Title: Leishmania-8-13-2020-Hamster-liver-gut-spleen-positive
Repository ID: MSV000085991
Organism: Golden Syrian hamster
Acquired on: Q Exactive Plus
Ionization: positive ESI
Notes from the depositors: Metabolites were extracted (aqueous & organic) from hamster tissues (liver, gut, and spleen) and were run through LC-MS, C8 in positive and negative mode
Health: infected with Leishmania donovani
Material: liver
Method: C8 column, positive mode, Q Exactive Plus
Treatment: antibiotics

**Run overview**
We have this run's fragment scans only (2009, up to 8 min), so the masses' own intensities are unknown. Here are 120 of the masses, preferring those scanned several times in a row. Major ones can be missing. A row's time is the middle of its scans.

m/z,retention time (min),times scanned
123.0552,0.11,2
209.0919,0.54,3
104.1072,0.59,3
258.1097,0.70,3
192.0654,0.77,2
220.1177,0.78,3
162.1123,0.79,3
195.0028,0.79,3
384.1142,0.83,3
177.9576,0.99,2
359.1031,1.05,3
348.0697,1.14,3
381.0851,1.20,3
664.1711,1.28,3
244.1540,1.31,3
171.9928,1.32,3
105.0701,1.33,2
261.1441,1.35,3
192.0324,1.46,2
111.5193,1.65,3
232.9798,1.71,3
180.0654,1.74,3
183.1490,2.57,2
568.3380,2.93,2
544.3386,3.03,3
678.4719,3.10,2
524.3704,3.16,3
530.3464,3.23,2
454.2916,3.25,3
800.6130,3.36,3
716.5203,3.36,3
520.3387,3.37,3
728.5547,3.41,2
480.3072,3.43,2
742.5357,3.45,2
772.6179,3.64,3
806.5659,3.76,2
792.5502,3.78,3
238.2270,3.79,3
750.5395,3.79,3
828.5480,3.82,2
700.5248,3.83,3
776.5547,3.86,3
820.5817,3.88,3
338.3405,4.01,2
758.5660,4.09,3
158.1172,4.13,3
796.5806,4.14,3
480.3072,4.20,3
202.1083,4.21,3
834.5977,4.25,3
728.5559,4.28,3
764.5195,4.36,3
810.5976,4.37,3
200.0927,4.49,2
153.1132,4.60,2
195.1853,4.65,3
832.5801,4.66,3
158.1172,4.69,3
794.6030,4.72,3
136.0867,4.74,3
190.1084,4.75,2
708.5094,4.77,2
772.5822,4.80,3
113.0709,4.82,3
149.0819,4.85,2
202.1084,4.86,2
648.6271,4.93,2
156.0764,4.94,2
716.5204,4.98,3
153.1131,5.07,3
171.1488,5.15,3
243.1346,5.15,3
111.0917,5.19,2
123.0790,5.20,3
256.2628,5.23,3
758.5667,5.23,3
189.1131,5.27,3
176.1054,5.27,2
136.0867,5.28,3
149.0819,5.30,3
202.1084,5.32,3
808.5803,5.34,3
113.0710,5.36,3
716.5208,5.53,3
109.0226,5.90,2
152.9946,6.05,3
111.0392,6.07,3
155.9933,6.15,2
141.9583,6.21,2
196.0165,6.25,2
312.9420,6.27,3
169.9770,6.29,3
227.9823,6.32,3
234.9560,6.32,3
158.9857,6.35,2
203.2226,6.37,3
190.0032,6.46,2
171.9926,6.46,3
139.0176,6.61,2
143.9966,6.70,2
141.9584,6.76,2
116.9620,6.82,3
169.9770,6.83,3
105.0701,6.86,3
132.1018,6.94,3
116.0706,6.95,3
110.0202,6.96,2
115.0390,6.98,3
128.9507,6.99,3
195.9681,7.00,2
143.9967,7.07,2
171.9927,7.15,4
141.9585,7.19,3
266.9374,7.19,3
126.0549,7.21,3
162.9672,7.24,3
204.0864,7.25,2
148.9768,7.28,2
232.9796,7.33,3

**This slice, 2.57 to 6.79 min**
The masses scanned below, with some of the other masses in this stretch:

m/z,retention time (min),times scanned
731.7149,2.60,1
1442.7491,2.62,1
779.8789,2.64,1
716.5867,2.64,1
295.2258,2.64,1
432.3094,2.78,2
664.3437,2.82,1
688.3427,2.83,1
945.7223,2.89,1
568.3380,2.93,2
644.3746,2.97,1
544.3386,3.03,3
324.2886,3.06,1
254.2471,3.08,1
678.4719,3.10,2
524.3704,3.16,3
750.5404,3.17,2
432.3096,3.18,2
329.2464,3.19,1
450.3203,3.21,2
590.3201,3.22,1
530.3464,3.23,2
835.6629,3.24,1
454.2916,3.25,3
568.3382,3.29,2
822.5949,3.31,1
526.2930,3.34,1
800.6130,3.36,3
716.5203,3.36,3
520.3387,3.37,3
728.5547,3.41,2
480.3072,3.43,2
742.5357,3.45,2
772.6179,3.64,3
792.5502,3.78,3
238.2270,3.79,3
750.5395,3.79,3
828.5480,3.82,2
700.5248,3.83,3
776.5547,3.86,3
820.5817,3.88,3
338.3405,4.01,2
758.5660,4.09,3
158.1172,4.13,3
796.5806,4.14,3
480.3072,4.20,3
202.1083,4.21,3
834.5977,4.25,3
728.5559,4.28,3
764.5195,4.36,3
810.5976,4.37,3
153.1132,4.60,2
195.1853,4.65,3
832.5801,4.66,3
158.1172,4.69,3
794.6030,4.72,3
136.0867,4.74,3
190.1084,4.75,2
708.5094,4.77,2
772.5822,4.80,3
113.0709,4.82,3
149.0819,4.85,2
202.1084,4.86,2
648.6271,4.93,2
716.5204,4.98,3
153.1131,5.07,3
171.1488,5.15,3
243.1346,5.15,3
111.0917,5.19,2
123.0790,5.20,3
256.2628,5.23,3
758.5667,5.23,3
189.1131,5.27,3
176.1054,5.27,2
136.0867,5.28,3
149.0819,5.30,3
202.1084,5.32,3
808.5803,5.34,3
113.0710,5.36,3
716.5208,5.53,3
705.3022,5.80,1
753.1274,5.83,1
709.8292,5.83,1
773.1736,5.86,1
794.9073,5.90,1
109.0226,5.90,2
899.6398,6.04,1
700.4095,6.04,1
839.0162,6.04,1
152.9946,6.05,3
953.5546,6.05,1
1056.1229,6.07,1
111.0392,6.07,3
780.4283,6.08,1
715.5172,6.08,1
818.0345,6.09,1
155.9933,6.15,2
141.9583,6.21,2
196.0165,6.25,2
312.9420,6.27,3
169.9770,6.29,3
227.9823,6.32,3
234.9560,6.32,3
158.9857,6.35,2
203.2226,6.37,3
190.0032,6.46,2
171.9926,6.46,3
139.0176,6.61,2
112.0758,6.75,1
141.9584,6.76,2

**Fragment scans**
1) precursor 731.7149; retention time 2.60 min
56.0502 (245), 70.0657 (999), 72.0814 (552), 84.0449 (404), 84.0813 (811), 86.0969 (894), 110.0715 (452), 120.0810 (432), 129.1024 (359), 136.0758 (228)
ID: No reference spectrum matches. No formula scored well. Fragments with one fitting formula: 120.0810 C8H10N+, 110.0715 C5H8N3+, 86.0969 C5H12N+, 84.0813 C5H10N+, 84.0449 C4H6NO+, 72.0814 C4H10N+, 70.0657 C4H8N+, 56.0502 C3H6N+.

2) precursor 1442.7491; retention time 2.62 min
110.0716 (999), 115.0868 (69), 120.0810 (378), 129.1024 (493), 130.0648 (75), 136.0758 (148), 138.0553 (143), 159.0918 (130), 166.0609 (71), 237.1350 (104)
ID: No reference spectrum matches. No formula scored well. Fragments with one fitting formula: 159.0918 C10H11N2+, 138.0553 C7H8NO2+, 130.0648 C9H8N+, 120.0810 C8H10N+, 115.0868 C5H11N2O+, 110.0716 C5H8N3+.

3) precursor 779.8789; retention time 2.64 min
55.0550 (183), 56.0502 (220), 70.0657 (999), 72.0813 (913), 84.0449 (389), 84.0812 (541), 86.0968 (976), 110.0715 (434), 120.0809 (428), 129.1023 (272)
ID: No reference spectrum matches. No formula scored well. Fragments with one fitting formula: 120.0809 C8H10N+, 110.0715 C5H8N3+, 86.0968 C5H12N+, 84.0812 C5H10N+, 84.0449 C4H6NO+, 72.0813 C4H10N+, 70.0657 C4H8N+, 56.0502 C3H6N+, 55.0550 C4H7+.

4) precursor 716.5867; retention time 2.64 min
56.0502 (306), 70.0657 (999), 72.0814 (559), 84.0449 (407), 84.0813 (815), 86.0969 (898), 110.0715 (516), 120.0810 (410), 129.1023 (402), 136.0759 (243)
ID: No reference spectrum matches. No formula scored well. Fragments with one fitting formula: 120.0810 C8H10N+, 110.0715 C5H8N3+, 86.0969 C5H12N+, 84.0813 C5H10N+, 84.0449 C4H6NO+, 72.0814 C4H10N+, 70.0657 C4H8N+, 56.0502 C3H6N+.

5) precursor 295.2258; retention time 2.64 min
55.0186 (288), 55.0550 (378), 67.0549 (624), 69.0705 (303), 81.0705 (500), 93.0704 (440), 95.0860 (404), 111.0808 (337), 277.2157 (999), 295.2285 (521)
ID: [M+H]+ of FA 18:3;O, C18H30O3; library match, given at the level the spectrum supports.
Peak assignments: 55.0550 C4H7+; 67.0549 C5H7+; 69.0705 C5H9+; 81.0705 C6H9+; 93.0704 C7H9+; 95.0860 C7H11+; 277.2157 C18H29O2+ loss of H2O; 295.2285 C18H31O3+ (precursor)

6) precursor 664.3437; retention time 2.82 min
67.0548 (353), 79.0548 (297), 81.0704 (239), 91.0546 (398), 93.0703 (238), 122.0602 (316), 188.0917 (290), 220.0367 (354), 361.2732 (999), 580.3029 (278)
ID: Likely formula C31H54NO12P ([M+H]+, ion C31H55NO12P+).
Peak assignments: 67.0548 C5H7+; 79.0548 C6H7+; 81.0704 C6H9+; 91.0546 C7H7+; 93.0703 C7H9+; 122.0602 C7H8NO+; 188.0917 C8H14NO4+; 220.0367 C7H11NO5P+; 361.2732 C23H37O3+; 580.3029 C30H47NO8P+
Candidates for C31H54NO12P [M+H]+, with the chance of each: CCCCCC=CCC=CCC=CCC=CCCCC(=O)OC(CO)COP(=O)(O)OCCNCC1(O)OCC(O)C(O)C1O (in silico): 15%; CCCCCC=CCC=CCC=CCC=CCCCC(=O)OCC(O)COP(=O)(O)OCCNCC1(O)OCC(O)C(O)C1O (in silico): 3%; other: 82%

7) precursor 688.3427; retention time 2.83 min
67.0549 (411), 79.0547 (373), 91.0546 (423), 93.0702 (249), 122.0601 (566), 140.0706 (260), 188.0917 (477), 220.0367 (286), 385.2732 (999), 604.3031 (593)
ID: [M+H]+ of C33H54NO12P; a weak lead is CCC=CCC=CCC=CCC=CCC=CCC=CCCC(=O)OC(CO)COP(=O)(O)OCCNCC1(O)OCC(O)C(O)C1O or something close to it.
Peak assignments: 67.0549 C5H7+; 79.0547 C6H7+; 91.0546 C7H7+; 93.0702 C7H9+; 122.0601 C7H8NO+; 140.0706 C7H10NO2+; 188.0917 C8H14NO4+; 220.0367 C7H11NO5P+; 604.3031 C32H47NO8P+

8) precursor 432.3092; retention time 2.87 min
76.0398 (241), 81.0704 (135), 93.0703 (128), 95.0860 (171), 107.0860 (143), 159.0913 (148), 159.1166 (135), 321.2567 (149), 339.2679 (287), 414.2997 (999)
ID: Ion formula C26H42NO4+; adduct and structure open. Class: Steroids and steroid derivatives.
Peak assignments: 76.0398 C2H6NO2+; 81.0704 C6H9+; 93.0703 C7H9+; 95.0860 C7H11+; 107.0860 C8H11+; 159.1166 C12H15+; 339.2679 C24H35O+ loss of C2H7NO3; 414.2997 C26H40NO3+ loss of H2O

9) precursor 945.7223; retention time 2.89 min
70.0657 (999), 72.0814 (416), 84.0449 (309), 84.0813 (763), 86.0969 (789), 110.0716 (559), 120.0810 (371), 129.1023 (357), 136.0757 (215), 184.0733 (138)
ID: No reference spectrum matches. No formula scored well. Fragments with one fitting formula: 120.0810 C8H10N+, 110.0716 C5H8N3+, 86.0969 C5H12N+, 84.0813 C5H10N+, 84.0449 C4H6NO+, 72.0814 C4H10N+, 70.0657 C4H8N+.

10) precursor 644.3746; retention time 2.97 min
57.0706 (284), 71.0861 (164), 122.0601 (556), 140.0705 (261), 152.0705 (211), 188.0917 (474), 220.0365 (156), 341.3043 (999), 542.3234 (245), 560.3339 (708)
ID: Likely formula C29H58NO12P ([M+H]+, ion C29H59NO12P+).
Peak assignments: 57.0706 C4H9+; 71.0861 C5H11+; 122.0601 C7H8NO+; 140.0705 C7H10NO2+; 152.0705 C8H10NO2+; 188.0917 C8H14NO4+; 220.0365 C7H11NO5P+; 341.3043 C21H41O3+
Candidates for C29H58NO12P [M+H]+, with the chance of each: CCCCCCCCCCCCCCCCCC(=O)OCC(O)COP(=O)(O)OCCNCC1(O)OCC(O)C(O)C1O: 30%; CCCCCCCCCCCCCCCCCC(=O)OC(CO)COP(=O)(O)OCCNCC1(O)OCC(O)C(O)C1O: 19%; other: 51%

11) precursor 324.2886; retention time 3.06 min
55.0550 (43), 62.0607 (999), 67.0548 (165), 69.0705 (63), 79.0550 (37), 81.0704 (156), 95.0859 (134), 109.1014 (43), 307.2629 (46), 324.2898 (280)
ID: [M+H]+ of NAE 18:2, C20H37NO2.
Peak assignments: 55.0550 C4H7+; 62.0607 C2H8NO+; 67.0548 C5H7+; 69.0705 C5H9+; 81.0704 C6H9+; 95.0859 C7H11+; 109.1014 C8H13+; 307.2629 C20H35O2+ loss of NH3; 324.2898 C20H38NO2+ (precursor)

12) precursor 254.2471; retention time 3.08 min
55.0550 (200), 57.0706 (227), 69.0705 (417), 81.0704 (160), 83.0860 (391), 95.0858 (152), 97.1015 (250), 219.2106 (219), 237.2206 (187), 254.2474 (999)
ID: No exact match. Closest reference: FA 22:1 amide ([M+H]+ 338.3417), shifted by -84.0939 (-C6H12). That gives C16H31NO ([M+H]+). Suggests C6H12 fewer (shorter chain).
Peak assignments: 55.0550 C4H7+; 57.0706 C4H9+; 69.0705 C5H9+; 81.0704 C6H9+; 83.0860 C6H11+; 95.0858 C7H11+; 97.1015 C7H13+; 219.2106 C16H27+ loss of H2O + NH3; 254.2474 C16H32NO+ (precursor)

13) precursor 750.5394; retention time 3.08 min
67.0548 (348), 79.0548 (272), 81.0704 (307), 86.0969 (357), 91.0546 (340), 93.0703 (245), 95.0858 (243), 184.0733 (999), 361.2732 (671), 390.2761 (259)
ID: Ion formula C41H78NNaO7P+; adduct and structure open. This ion alone may not settle the call.
Peak assignments: 67.0548 C5H7+; 79.0548 C6H7+; 81.0704 C6H9+; 86.0969 C5H12N+; 91.0546 C7H7+; 93.0703 C7H9+; 95.0858 C7H11+

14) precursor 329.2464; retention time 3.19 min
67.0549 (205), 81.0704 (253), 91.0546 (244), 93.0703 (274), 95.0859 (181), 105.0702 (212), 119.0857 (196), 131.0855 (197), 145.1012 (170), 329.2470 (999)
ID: Ion formula C22H33O2+; adduct and structure open. Class: Fatty Acyls.
Peak assignments: 67.0549 C5H7+; 81.0704 C6H9+; 91.0546 C7H7+; 93.0703 C7H9+; 95.0859 C7H11+; 105.0702 C8H9+; 119.0857 C9H11+; 131.0855 C10H11+; 145.1012 C11H13+; 329.2470 C22H33O2+ (precursor)

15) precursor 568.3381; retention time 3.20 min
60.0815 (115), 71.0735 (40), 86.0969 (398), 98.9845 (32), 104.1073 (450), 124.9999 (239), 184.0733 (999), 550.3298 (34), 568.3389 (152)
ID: [M+H]+ of LPC 22:6, C30H50NO7P (rule-based lipid annotation).
Peak assignments: 60.0815 C3H10N+; 86.0969 C5H12N+; 104.1073 C5H14NO+; 124.9999 C2H6O4P+; 184.0733 C5H15NO4P+; 568.3389 C30H51NO7P+ (precursor)

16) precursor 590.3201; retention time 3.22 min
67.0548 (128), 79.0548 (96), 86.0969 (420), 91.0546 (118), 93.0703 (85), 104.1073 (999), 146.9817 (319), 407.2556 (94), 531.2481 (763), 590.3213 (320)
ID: Appears at about the same time as scan 15, and the two masses fit one molecule, C30H50NO7P, as [M+H]+ there and [M+Na]+ here. Tentatively the lipid LPC 22:6 (C30H50NO7P, [M+Na]+).
Peak assignments: 67.0548 C5H7+; 79.0548 C6H7+; 86.0969 C5H12N+; 91.0546 C7H7+; 93.0703 C7H9+; 104.1073 C5H14NO+; 146.9817 C2H5NaO4P+; 531.2481 C27H41NaO7P+ loss of C3H9N; 590.3213 C30H50NNaO7P+ (precursor)

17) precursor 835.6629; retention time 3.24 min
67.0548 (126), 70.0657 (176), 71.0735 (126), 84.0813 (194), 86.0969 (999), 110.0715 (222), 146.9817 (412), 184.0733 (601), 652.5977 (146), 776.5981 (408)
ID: Likely formula C47H93N2O6P ([M+Na]+, ion C47H93N2NaO6P+). Class: Sphingolipids.
Peak assignments: 67.0548 C5H7+; 70.0657 C4H8N+; 84.0813 C5H10N+; 86.0969 C5H12N+; 146.9817 C2H5NaO4P+; 776.5981 C44H84NNaO6P+ loss of C3H9N

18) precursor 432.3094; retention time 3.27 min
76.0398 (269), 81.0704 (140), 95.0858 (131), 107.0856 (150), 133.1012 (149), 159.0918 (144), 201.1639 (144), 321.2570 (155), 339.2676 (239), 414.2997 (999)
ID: Ion formula C26H42NO4+; adduct and structure open.
Peak assignments: 76.0398 C2H6NO2+; 81.0704 C6H9+; 95.0858 C7H11+; 107.0856 C8H11+; 133.1012 C10H13+; 201.1639 C15H21+; 321.2570 C24H33+; 339.2676 C24H35O+ loss of C2H7NO3; 414.2997 C26H40NO3+ loss of H2O

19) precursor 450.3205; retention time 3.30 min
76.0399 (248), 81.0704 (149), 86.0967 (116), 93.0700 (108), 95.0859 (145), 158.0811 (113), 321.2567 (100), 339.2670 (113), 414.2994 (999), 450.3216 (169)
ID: [M+H]+, C26H43NO5, CC(CCC(=O)NCC(=O)O)C1CCC2C3C(O)CC4CC(O)CCC4(C)C3CCC12C, Glycoursodeoxycholic acid [level 2] The spectrum does not separate it from glycodeoxycholic acid (CC(CCC(=O)NCC(=O)O)C1CCC2C3CCC4CC(O)CCC4(C)C3CC(O)C12C).
Peak assignments: 76.0399 C2H6NO2+; 81.0704 C6H9+; 93.0700 C7H9+; 95.0859 C7H11+; 158.0811 C7H12NO3+; 414.2994 C26H40NO3+ loss of 2 H2O; 450.3216 C26H44NO5+ (precursor)

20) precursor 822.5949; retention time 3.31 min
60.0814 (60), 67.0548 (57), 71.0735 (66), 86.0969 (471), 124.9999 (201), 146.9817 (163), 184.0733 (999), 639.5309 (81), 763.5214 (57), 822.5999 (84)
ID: Ion formula C45H86NNaO8P+; adduct and structure open. This ion alone may not settle the call.
Peak assignments: 60.0814 C3H10N+; 67.0548 C5H7+; 86.0969 C5H12N+; 146.9817 C2H5NaO4P+; 822.5999 C45H86NNaO8P+ (precursor)

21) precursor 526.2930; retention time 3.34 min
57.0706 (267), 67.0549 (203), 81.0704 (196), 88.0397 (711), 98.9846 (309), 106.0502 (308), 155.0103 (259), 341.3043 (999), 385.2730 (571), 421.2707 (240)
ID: Ion formula probably C27H45NO7P+.
Peak assignments: 57.0706 C4H9+; 67.0549 C5H7+; 81.0704 C6H9+; 88.0397 C3H6NO2+; 98.9846 H4O4P+; 106.0502 C3H8NO3+; 155.0103 C3H8O5P+; 341.3043 C21H41O3+; 421.2707 C21H42O6P+

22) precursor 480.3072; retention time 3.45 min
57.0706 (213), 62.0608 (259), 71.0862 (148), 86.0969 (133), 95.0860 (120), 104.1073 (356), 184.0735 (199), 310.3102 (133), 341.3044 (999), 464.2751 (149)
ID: Tentatively the lipid LPE 18:1 (C23H46NO7P, [M+H]+).
Peak assignments: 57.0706 C4H9+; 62.0608 C2H8NO+; 71.0862 C5H11+; 86.0969 C5H12N+; 95.0860 C7H11+; 104.1073 C5H14NO+; 184.0735 C5H15NO4P+; 310.3102 C20H40NO+; 341.3044 C21H41O3+

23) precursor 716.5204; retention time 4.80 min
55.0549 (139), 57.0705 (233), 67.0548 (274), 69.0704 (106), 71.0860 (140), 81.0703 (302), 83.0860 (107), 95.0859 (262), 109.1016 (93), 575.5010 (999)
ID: Ion formula C39H75NO8P+; adduct and structure open. Class: Glycerophospholipids.
Peak assignments: 55.0549 C4H7+; 57.0705 C4H9+; 67.0548 C5H7+; 69.0704 C5H9+; 71.0860 C5H11+; 81.0703 C6H9+; 83.0860 C6H11+; 95.0859 C7H11+; 109.1016 C8H13+

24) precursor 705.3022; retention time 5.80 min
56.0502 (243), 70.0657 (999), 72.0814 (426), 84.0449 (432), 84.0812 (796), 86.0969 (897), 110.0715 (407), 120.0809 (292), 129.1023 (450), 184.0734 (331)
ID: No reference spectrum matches. Tentative formulas, best first: C26H49N4O18+, score 0.23. Fragments with one fitting formula: 120.0809 C8H10N+, 110.0715 C5H8N3+, 86.0969 C5H12N+, 84.0812 C5H10N+, 84.0449 C4H6NO+, 72.0814 C4H10N+, 70.0657 C4H8N+, 56.0502 C3H6N+.

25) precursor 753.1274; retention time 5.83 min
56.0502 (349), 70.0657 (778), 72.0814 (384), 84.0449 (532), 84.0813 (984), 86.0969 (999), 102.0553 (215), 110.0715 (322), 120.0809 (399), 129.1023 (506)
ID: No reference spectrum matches. No formula scored well. Fragments with one fitting formula: 120.0809 C8H10N+, 110.0715 C5H8N3+, 102.0553 C4H8NO2+, 86.0969 C5H12N+, 84.0813 C5H10N+, 84.0449 C4H6NO+, 72.0814 C4H10N+, 70.0657 C4H8N+, 56.0502 C3H6N+.

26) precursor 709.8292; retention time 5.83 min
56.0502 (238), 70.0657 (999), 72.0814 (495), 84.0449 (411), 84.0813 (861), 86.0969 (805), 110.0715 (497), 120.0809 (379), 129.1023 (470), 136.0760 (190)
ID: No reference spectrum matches. No formula scored well. Fragments with one fitting formula: 120.0809 C8H10N+, 110.0715 C5H8N3+, 86.0969 C5H12N+, 84.0813 C5H10N+, 84.0449 C4H6NO+, 72.0814 C4H10N+, 70.0657 C4H8N+, 56.0502 C3H6N+.

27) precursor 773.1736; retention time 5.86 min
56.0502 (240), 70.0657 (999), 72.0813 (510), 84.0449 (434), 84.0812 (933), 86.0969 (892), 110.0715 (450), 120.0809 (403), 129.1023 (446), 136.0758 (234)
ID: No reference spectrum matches. No formula scored well. Fragments with one fitting formula: 120.0809 C8H10N+, 110.0715 C5H8N3+, 86.0969 C5H12N+, 84.0812 C5H10N+, 84.0449 C4H6NO+, 72.0813 C4H10N+, 70.0657 C4H8N+, 56.0502 C3H6N+.

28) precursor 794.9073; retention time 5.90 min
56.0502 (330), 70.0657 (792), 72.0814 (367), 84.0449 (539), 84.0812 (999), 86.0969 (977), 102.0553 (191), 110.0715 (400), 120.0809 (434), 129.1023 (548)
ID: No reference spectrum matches. No formula scored well. Fragments with one fitting formula: 120.0809 C8H10N+, 110.0715 C5H8N3+, 102.0553 C4H8NO2+, 86.0969 C5H12N+, 84.0812 C5H10N+, 84.0449 C4H6NO+, 72.0814 C4H10N+, 70.0657 C4H8N+, 56.0502 C3H6N+.

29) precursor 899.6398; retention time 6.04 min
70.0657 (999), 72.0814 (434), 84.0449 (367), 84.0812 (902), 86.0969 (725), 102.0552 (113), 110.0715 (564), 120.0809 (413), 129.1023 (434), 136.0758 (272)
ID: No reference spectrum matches. No formula scored well. Fragments with one fitting formula: 120.0809 C8H10N+, 110.0715 C5H8N3+, 102.0552 C4H8NO2+, 86.0969 C5H12N+, 84.0812 C5H10N+, 84.0449 C4H6NO+, 72.0814 C4H10N+, 70.0657 C4H8N+.

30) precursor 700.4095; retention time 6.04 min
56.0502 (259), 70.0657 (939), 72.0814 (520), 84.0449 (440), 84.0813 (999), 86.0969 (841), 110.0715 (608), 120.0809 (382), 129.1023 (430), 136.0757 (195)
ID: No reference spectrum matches. No formula scored well. Fragments with one fitting formula: 120.0809 C8H10N+, 110.0715 C5H8N3+, 86.0969 C5H12N+, 84.0813 C5H10N+, 84.0449 C4H6NO+, 72.0814 C4H10N+, 70.0657 C4H8N+, 56.0502 C3H6N+.

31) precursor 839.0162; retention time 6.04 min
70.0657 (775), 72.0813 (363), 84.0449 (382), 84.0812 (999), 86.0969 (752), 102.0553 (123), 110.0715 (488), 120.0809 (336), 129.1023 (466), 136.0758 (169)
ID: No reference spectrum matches. No formula scored well. Fragments with one fitting formula: 120.0809 C8H10N+, 110.0715 C5H8N3+, 102.0553 C4H8NO2+, 86.0969 C5H12N+, 84.0812 C5H10N+, 84.0449 C4H6NO+, 72.0813 C4H10N+, 70.0657 C4H8N+.

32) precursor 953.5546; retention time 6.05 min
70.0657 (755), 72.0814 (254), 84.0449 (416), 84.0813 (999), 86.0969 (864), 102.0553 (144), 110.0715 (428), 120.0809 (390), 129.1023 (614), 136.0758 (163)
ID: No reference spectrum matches. No formula scored well. Fragments with one fitting formula: 120.0809 C8H10N+, 110.0715 C5H8N3+, 102.0553 C4H8NO2+, 86.0969 C5H12N+, 84.0813 C5H10N+, 84.0449 C4H6NO+, 72.0814 C4H10N+, 70.0657 C4H8N+.

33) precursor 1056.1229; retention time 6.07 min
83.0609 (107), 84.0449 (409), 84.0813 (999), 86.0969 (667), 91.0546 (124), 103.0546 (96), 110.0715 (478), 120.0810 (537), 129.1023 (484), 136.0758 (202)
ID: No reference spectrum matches. No formula scored well. Fragments with one fitting formula: 120.0810 C8H10N+, 110.0715 C5H8N3+, 103.0546 C8H7+, 91.0546 C7H7+, 86.0969 C5H12N+, 84.0813 C5H10N+, 84.0449 C4H6NO+, 83.0609 C4H7N2+.

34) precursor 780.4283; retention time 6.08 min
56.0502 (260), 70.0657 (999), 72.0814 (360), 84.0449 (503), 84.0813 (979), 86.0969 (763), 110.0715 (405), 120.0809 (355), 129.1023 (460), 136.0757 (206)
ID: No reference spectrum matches. No formula scored well. Fragments with one fitting formula: 120.0809 C8H10N+, 110.0715 C5H8N3+, 86.0969 C5H12N+, 84.0813 C5H10N+, 84.0449 C4H6NO+, 72.0814 C4H10N+, 70.0657 C4H8N+, 56.0502 C3H6N+.

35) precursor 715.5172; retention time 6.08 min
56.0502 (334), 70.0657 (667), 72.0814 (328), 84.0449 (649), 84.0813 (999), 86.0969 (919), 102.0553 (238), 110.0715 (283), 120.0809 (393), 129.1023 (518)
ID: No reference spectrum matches. No formula scored well. Fragments with one fitting formula: 120.0809 C8H10N+, 110.0715 C5H8N3+, 102.0553 C4H8NO2+, 86.0969 C5H12N+, 84.0813 C5H10N+, 84.0449 C4H6NO+, 72.0814 C4H10N+, 70.0657 C4H8N+, 56.0502 C3H6N+.

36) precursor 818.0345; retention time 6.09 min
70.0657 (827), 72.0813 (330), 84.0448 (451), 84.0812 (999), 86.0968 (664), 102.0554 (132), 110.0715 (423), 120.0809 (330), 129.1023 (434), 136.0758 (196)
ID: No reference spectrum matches. No formula scored well. Fragments with one fitting formula: 120.0809 C8H10N+, 110.0715 C5H8N3+, 102.0554 C4H8NO2+, 86.0968 C5H12N+, 84.0812 C5H10N+, 84.0448 C4H6NO+, 72.0813 C4H10N+, 70.0657 C4H8N+.

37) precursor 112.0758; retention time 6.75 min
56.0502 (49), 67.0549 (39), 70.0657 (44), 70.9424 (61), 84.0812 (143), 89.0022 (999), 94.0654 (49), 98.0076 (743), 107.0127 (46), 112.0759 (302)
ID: Ion formula probably C6H10NO+. Some main peaks are unassigned, so the spectrum may be mixed.

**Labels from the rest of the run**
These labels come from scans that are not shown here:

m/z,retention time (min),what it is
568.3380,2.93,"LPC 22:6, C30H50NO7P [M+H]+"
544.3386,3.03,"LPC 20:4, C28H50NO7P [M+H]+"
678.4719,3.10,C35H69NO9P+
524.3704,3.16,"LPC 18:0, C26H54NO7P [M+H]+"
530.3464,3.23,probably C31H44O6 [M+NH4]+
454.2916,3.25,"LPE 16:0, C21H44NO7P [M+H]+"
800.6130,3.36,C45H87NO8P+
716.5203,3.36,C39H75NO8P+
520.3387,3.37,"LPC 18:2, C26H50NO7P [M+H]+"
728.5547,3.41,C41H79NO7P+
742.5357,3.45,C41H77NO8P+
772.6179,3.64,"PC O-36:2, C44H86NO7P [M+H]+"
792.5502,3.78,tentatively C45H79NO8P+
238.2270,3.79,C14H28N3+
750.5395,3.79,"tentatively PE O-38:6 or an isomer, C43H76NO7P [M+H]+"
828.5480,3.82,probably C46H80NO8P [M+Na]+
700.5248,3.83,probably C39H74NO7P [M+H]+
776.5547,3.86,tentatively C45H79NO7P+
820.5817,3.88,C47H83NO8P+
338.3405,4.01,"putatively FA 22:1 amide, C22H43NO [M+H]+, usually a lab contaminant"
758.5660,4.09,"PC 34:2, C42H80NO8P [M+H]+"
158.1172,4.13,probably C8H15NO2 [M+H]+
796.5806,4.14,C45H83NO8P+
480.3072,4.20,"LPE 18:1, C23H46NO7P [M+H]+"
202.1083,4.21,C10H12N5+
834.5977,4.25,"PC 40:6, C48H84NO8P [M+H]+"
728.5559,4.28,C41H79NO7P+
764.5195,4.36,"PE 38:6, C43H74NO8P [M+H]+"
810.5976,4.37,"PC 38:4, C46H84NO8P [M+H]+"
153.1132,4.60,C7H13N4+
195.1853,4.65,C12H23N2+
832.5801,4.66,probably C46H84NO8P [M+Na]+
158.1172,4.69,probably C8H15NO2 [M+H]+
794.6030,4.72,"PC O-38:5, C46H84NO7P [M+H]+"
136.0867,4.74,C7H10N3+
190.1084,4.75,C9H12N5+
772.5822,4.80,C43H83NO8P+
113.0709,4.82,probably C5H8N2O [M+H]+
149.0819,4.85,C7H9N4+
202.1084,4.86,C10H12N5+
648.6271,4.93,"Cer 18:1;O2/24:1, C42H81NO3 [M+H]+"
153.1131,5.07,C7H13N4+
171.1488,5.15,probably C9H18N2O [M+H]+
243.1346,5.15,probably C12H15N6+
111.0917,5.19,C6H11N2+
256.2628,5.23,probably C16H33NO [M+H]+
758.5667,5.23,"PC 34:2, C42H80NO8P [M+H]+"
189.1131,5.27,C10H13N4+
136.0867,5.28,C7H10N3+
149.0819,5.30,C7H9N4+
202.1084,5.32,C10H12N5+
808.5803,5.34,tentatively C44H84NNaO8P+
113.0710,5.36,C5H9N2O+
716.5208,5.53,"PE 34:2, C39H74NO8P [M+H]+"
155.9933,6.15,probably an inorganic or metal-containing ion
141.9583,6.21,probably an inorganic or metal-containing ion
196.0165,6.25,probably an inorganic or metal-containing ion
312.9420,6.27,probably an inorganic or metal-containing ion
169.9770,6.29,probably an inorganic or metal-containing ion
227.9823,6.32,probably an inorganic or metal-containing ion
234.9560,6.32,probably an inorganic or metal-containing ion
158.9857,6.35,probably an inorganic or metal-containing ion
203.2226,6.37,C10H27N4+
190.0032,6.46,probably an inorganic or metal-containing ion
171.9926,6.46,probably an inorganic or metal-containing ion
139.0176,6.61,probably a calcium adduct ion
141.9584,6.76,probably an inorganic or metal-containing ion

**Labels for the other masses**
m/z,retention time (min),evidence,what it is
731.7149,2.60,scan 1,not assigned
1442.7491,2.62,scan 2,not assigned
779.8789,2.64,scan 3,not assigned
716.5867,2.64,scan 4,not assigned
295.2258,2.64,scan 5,"putatively FA 18:3;O, C18H30O3 [M+H]+"
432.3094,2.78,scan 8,C26H42NO4+
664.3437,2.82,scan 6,probably C31H54NO12P [M+H]+
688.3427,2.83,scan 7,"tentatively CCC=CCC=CCC=CCC=CCC=CCC=CCCC(=O)OC(CO)COP(=O)(O)OCCNCC1(O)OCC(O)C(O)C1O or an isomer, C33H54NO12P [M+H]+"
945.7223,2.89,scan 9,not assigned
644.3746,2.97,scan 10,probably C29H58NO12P [M+H]+
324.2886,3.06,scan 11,"NAE 18:2, C20H37NO2 [M+H]+"
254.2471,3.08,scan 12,probably C16H31NO [M+H]+
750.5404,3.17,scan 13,probably C41H78NNaO7P+
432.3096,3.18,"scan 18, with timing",probably [M+H-H2O]+ of the molecule that gives 450.3203 (putatively Glycoursodeoxycholic acid or an isomer)
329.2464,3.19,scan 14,C22H33O2+
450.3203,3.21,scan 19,"putatively Glycoursodeoxycholic acid or an isomer, C26H43NO5 [M+H]+"
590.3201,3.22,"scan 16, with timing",probably [M+Na]+ of the molecule that gives 568.3382 (LPC 22:6)
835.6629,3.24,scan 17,probably C47H93N2O6P [M+Na]+
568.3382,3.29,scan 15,"LPC 22:6, C30H50NO7P [M+H]+"
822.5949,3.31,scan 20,probably C45H86NNaO8P+
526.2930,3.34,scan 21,tentatively C27H45NO7P+
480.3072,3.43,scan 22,"tentatively LPE 18:1, C23H46NO7P [M+H]+"
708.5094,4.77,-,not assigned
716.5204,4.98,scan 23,C39H75NO8P+
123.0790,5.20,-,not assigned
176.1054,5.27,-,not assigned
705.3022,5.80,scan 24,not assigned
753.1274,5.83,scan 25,not assigned
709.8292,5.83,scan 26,not assigned
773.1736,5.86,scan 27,not assigned
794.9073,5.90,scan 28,not assigned
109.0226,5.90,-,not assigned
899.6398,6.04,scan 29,not assigned
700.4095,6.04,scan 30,not assigned
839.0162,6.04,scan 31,not assigned
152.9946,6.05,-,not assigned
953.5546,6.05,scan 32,not assigned
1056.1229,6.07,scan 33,not assigned
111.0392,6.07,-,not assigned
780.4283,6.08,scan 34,not assigned
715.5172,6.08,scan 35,not assigned
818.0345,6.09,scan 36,not assigned
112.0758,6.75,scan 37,tentatively C6H10NO+ (the spectrum may be mixed)

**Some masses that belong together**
- At 3.21 min, 2 masses probably come from one molecule, putatively Glycoursodeoxycholic acid or an isomer (C26H43NO5): 450.3203 [M+H]+ and 432.3096 [M+H-H2O]+.
- At 3.29 min, 2 masses probably come from one molecule, LPC 22:6 (C30H50NO7P): 568.3382 [M+H]+ and 590.3201 [M+Na]+.